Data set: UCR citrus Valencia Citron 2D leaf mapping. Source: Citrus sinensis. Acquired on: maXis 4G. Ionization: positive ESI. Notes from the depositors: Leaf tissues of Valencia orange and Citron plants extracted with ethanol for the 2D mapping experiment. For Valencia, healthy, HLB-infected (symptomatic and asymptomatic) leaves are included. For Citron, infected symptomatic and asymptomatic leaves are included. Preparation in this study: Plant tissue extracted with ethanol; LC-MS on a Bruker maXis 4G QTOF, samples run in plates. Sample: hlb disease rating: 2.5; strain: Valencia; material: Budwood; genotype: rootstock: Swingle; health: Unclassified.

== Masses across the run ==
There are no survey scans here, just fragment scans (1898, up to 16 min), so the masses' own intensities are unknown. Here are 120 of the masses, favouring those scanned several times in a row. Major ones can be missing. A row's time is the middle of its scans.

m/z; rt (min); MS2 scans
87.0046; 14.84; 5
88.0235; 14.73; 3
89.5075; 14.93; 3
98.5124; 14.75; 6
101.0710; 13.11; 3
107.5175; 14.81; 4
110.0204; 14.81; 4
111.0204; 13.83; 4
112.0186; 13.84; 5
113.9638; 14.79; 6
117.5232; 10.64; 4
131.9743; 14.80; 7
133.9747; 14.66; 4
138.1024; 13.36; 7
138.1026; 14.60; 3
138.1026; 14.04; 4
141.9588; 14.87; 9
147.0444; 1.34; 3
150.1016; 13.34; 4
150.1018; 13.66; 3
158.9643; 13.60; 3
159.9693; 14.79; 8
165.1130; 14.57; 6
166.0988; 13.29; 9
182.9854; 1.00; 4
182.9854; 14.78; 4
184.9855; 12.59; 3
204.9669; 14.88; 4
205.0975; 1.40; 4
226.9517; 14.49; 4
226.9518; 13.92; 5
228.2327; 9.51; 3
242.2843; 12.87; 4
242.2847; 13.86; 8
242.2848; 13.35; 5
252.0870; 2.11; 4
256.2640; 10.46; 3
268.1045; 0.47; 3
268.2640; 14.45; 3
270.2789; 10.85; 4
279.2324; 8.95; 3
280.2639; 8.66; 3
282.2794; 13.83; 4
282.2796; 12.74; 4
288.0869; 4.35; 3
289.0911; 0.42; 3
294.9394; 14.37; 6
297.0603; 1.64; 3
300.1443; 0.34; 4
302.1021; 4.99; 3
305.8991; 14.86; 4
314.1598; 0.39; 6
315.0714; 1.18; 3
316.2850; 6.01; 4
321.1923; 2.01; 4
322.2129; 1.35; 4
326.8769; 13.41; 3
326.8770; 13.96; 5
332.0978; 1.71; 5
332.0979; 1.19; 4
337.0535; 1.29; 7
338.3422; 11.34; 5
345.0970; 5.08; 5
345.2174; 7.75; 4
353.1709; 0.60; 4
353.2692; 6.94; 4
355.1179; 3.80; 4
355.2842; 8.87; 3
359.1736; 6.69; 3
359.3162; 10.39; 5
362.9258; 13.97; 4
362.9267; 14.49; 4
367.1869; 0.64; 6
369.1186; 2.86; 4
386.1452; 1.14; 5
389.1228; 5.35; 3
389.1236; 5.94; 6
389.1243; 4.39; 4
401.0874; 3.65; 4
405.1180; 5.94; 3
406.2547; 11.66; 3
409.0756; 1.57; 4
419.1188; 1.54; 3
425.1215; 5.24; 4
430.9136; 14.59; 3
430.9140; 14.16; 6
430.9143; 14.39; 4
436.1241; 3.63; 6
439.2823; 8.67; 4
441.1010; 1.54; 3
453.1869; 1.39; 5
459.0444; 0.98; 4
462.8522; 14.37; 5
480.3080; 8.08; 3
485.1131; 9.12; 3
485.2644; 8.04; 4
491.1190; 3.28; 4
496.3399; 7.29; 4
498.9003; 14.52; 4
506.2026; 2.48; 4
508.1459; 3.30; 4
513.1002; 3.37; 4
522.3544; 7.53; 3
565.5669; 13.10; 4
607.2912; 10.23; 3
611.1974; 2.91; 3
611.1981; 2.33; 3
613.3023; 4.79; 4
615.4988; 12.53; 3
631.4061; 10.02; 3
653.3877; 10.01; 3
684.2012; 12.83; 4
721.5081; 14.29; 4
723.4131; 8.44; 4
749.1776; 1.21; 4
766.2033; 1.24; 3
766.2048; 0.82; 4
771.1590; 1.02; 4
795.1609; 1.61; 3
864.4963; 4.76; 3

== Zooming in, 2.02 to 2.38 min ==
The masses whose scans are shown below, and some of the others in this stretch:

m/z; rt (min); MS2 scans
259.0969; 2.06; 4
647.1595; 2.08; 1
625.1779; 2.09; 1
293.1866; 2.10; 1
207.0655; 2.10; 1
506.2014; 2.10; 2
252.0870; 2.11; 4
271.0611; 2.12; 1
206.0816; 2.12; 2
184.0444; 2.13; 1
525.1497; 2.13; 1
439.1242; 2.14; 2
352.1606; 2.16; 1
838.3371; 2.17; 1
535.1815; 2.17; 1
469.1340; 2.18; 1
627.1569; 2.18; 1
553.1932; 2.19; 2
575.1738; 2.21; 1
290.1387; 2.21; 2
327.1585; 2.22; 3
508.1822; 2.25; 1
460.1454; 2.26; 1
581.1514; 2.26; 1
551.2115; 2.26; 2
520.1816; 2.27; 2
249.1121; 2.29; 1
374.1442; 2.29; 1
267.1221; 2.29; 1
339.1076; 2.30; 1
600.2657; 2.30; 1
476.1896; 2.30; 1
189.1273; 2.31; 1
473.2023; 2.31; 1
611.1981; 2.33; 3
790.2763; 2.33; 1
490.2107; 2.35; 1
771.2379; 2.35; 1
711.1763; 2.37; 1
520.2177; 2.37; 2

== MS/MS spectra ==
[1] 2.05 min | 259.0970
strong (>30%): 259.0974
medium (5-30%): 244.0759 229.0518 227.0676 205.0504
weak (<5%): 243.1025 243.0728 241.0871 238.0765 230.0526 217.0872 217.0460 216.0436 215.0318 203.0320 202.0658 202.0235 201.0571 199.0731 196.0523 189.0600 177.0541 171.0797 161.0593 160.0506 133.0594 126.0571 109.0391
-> The ion is C15H15O4+. A better scan would help confirm this.

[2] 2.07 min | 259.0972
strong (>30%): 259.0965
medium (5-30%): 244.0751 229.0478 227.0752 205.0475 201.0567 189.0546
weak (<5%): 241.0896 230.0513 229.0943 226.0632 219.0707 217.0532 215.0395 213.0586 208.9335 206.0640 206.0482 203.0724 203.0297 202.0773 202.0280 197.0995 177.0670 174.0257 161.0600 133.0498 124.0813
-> The ion is C15H15O4+. A better scan would help confirm this. Estimated probability 0.97.
Peak assignments:
- 133.0498 C5H9O4+
- 161.0600 C10H9O2+ loss of C5H6O2
- 189.0546 C11H9O3+ loss of C4H6O
- 229.0478 C13H9O4+ loss of C2H6
- 259.0965 C15H15O4+ (precursor)

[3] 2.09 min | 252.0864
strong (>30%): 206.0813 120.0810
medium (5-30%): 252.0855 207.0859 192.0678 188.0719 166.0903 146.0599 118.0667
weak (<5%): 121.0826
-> The ion is C12H14NO5+. Estimated probability 1.00.
Peak assignments:
- 118.0667 C8H8N+
- 120.0810 C8H10N+
- 146.0599 C9H8NO+
- 188.0719 C11H10NO2+ loss of CH2O2 + H2O
- 206.0813 C11H12NO3+ loss of CH2O2
- 252.0855 C12H14NO5+ (precursor)

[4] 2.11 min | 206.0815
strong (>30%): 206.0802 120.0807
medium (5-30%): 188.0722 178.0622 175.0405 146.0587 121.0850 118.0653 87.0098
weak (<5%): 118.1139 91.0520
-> The ion is C11H12NO3+. Possibly formed in the source. Estimated probability 1.00.
Peak assignments:
- 118.0653 C8H8N+ loss of C3H4O3
- 120.0807 C8H10N+ loss of C3H2O3
- 146.0587 C9H8NO+ loss of C2H4O2
- 175.0405 C10H7O3+ loss of CH5N
- 188.0722 C11H10NO2+ loss of H2O
- 206.0802 C11H12NO3+ (precursor)

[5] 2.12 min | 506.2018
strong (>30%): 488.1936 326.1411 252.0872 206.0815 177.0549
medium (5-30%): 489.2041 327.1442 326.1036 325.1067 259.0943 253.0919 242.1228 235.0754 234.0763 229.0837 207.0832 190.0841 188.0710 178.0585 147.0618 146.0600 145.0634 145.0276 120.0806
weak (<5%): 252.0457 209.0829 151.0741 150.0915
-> C25H32NO10+; most likely C25H31NO10 as [M+H]+. No structure assigned. Estimated probability 0.80.
Peak assignments:
- 120.0806 C8H10N+
- 145.0276 C9H5O2+
- 145.0634 C10H9O+
- 146.0600 C9H8NO+
- 150.0915 C9H12NO+
- 151.0741 C9H11O2+
- 177.0549 C10H9O3+
- 188.0710 C11H10NO2+
- 206.0815 C11H12NO3+
- 234.0763 C12H12NO4+
- 235.0754 C16H11O2+
- 242.1228 C8H20NO7+
- 252.0872 C12H14NO5+
- 259.0943 C15H15O4+
- 325.1067 C19H17O5+
- 326.1036 C18H16NO5+
- 326.1411 C19H20NO4+
- 488.1936 C25H30NO9+ loss of H2O

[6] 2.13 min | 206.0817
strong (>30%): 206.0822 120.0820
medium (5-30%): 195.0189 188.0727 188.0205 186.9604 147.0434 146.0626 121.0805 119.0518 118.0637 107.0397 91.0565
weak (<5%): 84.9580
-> C11H12NO3+; most likely C11H11NO3 as [M+H]+. No structure assigned. A better scan would help confirm this. Estimated probability 0.79.
Peak assignments:
- 118.0637 C8H8N+ loss of C3H4O3
- 120.0820 C8H10N+ loss of C3H2O3
- 147.0434 C9H7O2+ loss of C2H5NO
- 206.0822 C11H12NO3+ (precursor)

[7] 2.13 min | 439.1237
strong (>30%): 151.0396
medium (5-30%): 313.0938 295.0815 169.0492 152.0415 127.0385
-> C20H23O11+; most likely C20H22O11 as [M+H]+. No structure assigned. Estimated probability 0.98. Likely class: Tannins.
Peak assignments:
- 127.0385 C6H7O3+
- 151.0396 C8H7O3+
- 169.0492 C8H9O4+
- 295.0815 C14H15O7+
- 313.0938 C14H17O8+
Chance of each structure for C20H22O11 [M+H]+:
- COc1cc(C(=O)OCC2OC(Oc3cc(O)cc(O)c3)C(O)C(O)C2O)ccc1O: 24%
- COc1cc(C(=O)OCC2OC(Oc3c(C)occc3=O)C(O)C(O)C2O)ccc1O (in silico): 15%
- other: 61%

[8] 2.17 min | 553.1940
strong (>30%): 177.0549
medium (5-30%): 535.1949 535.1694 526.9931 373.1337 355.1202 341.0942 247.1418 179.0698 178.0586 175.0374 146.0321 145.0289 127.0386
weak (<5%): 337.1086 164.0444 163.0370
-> C26H33O13+; most likely C26H32O13 as [M+H]+. No structure assigned. Estimated probability 0.90.
Peak assignments:
- 127.0386 C6H7O3+
- 145.0289 C9H5O2+
- 175.0374 C10H7O3+
- 177.0549 C10H9O3+
- 179.0698 C10H11O3+
- 355.1202 C20H19O6+
- 373.1337 C13H25O12+

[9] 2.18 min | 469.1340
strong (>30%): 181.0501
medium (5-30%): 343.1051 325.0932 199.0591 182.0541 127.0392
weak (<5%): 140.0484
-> [M+H]+ of C21H24O12; a weak lead is COc1cc(C(=O)OCC2OC(Oc3cc(O)cc(O)c3)C(O)C(O)C2O)cc(OC)c1O or something close to it. Estimated probability 0.52.
Peak assignments:
- 127.0392 C6H7O3+
- 181.0501 C9H9O4+
- 199.0591 C9H11O5+
- 325.0932 C15H17O8+
- 343.1051 C15H19O9+
Chance of each structure for C21H24O12 [M+H]+:
- COc1cc(C(=O)OCC2OC(Oc3cc(O)cc(O)c3)C(O)C(O)C2O)cc(OC)c1O: 26%
- COc1cc(C(=O)OCC2OC(Oc3c(C)occc3=O)C(O)C(O)C2O)cc(OC)c1O (in silico): 4%
- other: 70%

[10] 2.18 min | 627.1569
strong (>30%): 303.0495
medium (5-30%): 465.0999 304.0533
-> C27H31O17+; most likely C27H30O17 as [M+H]+. No structure assigned. Estimated probability 0.94.
Peak assignments:
- 303.0495 C15H11O7+
- 465.0999 C21H21O12+
Chance of each structure for C27H30O17 [M+H]+:
- q-Gal-glu, O=c1c(OC2OC(CO)C(O)C(O)C2O)c(-c2ccc(O)c(O)c2)oc2cc(OC3OC(CO)C(O)C(O)C3O)cc(O)c12: 24%
- Quercetin 3-gentiobioside, O=c1c(OC2OC(COC3OC(CO)C(O)C(O)C3O)C(O)C(O)C2O)c(-c2ccc(O)c(O)c2)oc2cc(O)cc(O)c12: 7%
- Quercetin 3-O-sophoroside, O=c1c(OC2OC(CO)C(O)C(O)C2OC2OC(CO)C(O)C(O)C2O)c(-c2ccc(O)c(O)c2)oc2cc(O)cc(O)c12: 7%
- Quercetin-3,4'-O-di-beta-glucoside, O=c1c(OC2OC(CO)C(O)C(O)C2O)c(-c2ccc(OC3OC(CO)C(O)C(O)C3O)c(O)c2)oc2cc(O)cc(O)c12: 4%
- Quercetin 3-beta-laminaribioside, O=c1c(OC2OC(CO)C(O)C(OC3OC(CO)C(O)C(O)C3O)C2O)c(-c2ccc(O)c(O)c2)oc2cc(O)cc(O)c12: 4%
- other: 54%

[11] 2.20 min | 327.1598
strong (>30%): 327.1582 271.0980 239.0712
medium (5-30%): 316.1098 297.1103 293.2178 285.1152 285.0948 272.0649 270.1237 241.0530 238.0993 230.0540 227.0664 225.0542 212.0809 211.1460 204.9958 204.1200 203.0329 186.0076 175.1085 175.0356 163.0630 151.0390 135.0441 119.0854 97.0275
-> Ion formula probably C20H23O4+.

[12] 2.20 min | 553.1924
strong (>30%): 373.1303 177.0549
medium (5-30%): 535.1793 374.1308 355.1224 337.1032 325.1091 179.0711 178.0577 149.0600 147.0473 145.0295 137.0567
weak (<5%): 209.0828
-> C26H33O13+; most likely C26H32O13 as [M+H]+. No structure assigned. Estimated probability 0.91.
Peak assignments:
- 145.0295 C9H5O2+
- 149.0600 C9H9O2+
- 177.0549 C10H9O3+
- 179.0711 C10H11O3+
- 209.0828 C11H13O4+
- 325.1091 C19H17O5+
- 355.1224 C13H23O11+
- 373.1303 C20H21O7+
- 535.1793 C26H31O12+ loss of H2O

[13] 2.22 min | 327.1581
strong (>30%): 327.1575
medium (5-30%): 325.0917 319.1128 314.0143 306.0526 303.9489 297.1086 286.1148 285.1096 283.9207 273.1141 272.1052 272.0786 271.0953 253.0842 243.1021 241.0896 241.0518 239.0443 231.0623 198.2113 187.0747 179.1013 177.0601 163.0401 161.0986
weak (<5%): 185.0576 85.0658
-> Ion formula probably C20H23O4+.

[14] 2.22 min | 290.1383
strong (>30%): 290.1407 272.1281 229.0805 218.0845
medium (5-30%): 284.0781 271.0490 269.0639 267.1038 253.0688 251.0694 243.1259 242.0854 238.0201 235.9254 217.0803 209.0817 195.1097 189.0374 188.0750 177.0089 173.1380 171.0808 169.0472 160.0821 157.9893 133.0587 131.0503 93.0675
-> Ion formula probably C16H20NO4+. Some main peaks are unassigned, so the spectrum may be mixed.

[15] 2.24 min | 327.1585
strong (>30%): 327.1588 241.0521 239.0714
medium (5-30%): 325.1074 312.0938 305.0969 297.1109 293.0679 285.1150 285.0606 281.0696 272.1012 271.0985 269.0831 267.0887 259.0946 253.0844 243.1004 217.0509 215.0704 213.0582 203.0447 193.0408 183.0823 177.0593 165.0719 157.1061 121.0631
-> The ion is C20H23O4+.

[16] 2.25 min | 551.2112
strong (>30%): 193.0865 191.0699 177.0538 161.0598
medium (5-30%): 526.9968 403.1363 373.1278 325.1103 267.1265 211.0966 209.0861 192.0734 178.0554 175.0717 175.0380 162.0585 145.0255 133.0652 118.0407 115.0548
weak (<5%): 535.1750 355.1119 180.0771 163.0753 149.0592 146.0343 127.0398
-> Ion formula probably C27H35O12+. Estimated probability 0.79.
Peak assignments:
- 115.0548 C9H7+
- 127.0398 C6H7O3+
- 133.0652 C9H9O+
- 149.0592 C9H9O2+
- 161.0598 C10H9O2+
- 163.0753 C10H11O2+
- 175.0380 C10H7O3+
- 177.0538 C10H9O3+
- 191.0699 C11H11O3+
- 193.0865 C11H13O3+
- 211.0966 C11H15O4+
- 325.1103 C12H21O10+
- 373.1278 C20H21O7+
- 403.1363 C21H23O8+

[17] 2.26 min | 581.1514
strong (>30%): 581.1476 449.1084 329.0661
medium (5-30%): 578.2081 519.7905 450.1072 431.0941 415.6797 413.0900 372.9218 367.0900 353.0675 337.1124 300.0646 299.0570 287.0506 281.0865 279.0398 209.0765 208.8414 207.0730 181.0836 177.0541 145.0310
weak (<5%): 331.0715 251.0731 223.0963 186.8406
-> The ion is C26H29O15+. Estimated probability 0.99.
Peak assignments:
- 177.0541 C10H9O3+
- 223.0963 C12H15O4+
- 281.0865 C10H17O9+
- 299.0570 C16H11O6+
- 329.0661 C17H13O7+
- 337.1124 C13H21O10+
- 353.0675 C19H13O7+
- 367.0900 C13H19O12+
- 431.0941 C21H19O10+
- 449.1084 C21H21O11+
- 581.1476 C26H29O15+ (precursor)

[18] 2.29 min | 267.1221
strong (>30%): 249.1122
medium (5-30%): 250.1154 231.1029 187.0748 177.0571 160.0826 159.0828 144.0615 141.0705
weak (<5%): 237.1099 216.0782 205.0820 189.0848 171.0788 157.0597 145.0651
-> C14H19O5+; most likely C14H18O5 as [M+H]+. No structure assigned. Estimated probability 0.90.
Peak assignments:
- 141.0705 C11H9+
- 145.0651 C10H9O+
- 187.0748 C12H11O2+
- 231.1029 C14H15O3+ loss of 2 H2O
- 249.1122 C14H17O4+ loss of H2O

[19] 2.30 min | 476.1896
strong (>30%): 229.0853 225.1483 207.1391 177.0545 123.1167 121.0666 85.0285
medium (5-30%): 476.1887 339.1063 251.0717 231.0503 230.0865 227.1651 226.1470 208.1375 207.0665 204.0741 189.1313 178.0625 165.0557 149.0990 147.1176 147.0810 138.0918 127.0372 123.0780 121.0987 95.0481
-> By mass alone: 147.1176 C11H15+, 85.0285 C4H5O2+.

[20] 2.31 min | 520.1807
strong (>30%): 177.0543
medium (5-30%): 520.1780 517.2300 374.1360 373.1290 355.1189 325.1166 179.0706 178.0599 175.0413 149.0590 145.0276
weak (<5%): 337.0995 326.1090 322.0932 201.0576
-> The ion is C25H30NO11+. Estimated probability 0.97. Likely class: Carboxylic acids and derivatives.
Peak assignments:
- 145.0276 C9H5O2+
- 149.0590 C9H9O2+
- 177.0543 C10H9O3+
- 179.0706 C10H11O3+
- 322.0932 C15H16NO7+
- 326.1090 C11H20NO10+
- 355.1189 C20H19O6+
- 373.1290 C20H21O7+
- 520.1780 C25H30NO11+ (precursor)

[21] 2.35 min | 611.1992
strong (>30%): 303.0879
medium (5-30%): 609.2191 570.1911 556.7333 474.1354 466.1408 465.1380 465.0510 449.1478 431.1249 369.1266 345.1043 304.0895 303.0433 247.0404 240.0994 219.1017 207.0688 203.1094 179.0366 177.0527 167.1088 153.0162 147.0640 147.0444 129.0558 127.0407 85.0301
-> Likely Hesperidin, COc1ccc(C2CC(=O)c3c(O)cc(OC4OC(COC5OC(C)C(O)C(O)C5O)C(O)C(O)C4O)cc3O2)cc1O or a close isomer (C28H34O15, [M+H]+). Estimated probability 0.90.
Peak assignments:
- 129.0558 C6H9O3+
- 147.0444 C9H7O2+
- 147.0640 C6H11O4+
- 219.1017 C13H15O3+
- 303.0879 C16H15O6+
- 345.1043 C11H21O12+
- 465.1380 C22H25O11+
Chance of each structure for C28H34O15 [M+H]+:
- Hesperidin, COc1ccc(C2CC(=O)c3c(O)cc(OC4OC(COC5OC(C)C(O)C(O)C5O)C(O)C(O)C4O)cc3O2)cc1O: 21%
- Clematin, COc1cc(C2CC(=O)c3c(O)cc(OC4OC(COC5OC(C)C(O)C(O)C5O)C(O)C(O)C4O)cc3O2)ccc1O: 9%
- COc1cc(O)cc(C2CC(=O)c3c(O)cc(OC4OC(CO)C(O)C(O)C4OC4OC(C)C(O)C(O)C4O)cc3O2)c1: 6%
- Neohesperidin, COc1ccc(C2CC(=O)c3c(O)cc(OC4OC(CO)C(O)C(O)C4OC4OC(C)C(O)C(O)C4O)cc3O2)cc1O: 4%
- COc1ccc(C2CC(=O)c3c(O)cc(O)cc3O2)cc1OC1OC(COC2OC(C)C(O)C(O)C2O)C(O)C(O)C1O: 4%
- other: 56%

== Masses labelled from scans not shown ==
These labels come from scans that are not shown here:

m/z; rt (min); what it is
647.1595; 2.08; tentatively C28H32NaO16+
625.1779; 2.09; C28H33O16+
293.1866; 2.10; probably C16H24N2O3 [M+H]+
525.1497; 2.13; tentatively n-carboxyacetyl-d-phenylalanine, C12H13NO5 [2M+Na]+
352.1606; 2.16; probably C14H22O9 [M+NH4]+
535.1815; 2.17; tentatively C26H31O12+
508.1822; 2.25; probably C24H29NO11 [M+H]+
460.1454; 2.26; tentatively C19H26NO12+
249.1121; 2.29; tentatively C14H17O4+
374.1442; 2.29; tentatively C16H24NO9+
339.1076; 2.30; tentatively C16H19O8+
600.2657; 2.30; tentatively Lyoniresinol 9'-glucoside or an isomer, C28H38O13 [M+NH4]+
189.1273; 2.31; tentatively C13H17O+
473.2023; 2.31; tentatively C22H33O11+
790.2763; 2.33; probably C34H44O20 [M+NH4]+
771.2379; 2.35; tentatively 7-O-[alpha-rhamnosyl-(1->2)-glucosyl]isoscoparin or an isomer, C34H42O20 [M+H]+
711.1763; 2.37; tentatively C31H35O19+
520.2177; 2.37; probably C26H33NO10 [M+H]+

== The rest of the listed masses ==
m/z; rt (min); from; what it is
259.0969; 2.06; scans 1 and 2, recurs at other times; probably C15H15O4+ (perhaps background, or a peak's tail)
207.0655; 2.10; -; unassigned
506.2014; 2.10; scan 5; probably C25H31NO10 [M+H]+
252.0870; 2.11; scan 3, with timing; probably [M+H]+ of the molecule that gives 525.1497 (tentatively n-carboxyacetyl-d-phenylalanine)
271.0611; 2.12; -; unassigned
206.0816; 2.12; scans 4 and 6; probably C11H11NO3 [M+H]+
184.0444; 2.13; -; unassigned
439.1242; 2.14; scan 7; probably C20H22O11 [M+H]+
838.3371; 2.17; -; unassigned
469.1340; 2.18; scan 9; tentatively COc1cc(C(=O)OCC2OC(Oc3cc(O)cc(O)c3)C(O)C(O)C2O)cc(OC)c1O or an isomer, C21H24O12 [M+H]+
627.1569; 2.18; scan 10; probably C27H30O17 [M+H]+
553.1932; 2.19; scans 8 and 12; probably C26H32O13 [M+H]+
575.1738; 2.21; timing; probably [M+Na]+ of the molecule that gives 553.1932 (C26H32O13)
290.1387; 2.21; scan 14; tentatively C16H20NO4+ (the spectrum may be mixed)
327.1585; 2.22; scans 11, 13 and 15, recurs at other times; tentatively C20H23O4+ (perhaps background, or a peak's tail)
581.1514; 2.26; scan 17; C26H29O15+
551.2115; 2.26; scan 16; tentatively C27H35O12+
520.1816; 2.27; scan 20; C25H30NO11+
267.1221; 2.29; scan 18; probably C14H18O5 [M+H]+
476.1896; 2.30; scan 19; unassigned
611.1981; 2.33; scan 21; likely Hesperidin or an isomer, C28H34O15 [M+H]+
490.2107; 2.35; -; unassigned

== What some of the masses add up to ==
- At 2.13 min, 2 masses probably come from one molecule, tentatively n-carboxyacetyl-d-phenylalanine (C12H13NO5): 525.1497 [2M+Na]+ and 252.0870 [M+H]+.
- At 2.19 min, 2 masses probably come from one molecule, C26H32O13: 553.1932 [M+H]+ and 575.1738 [M+Na]+.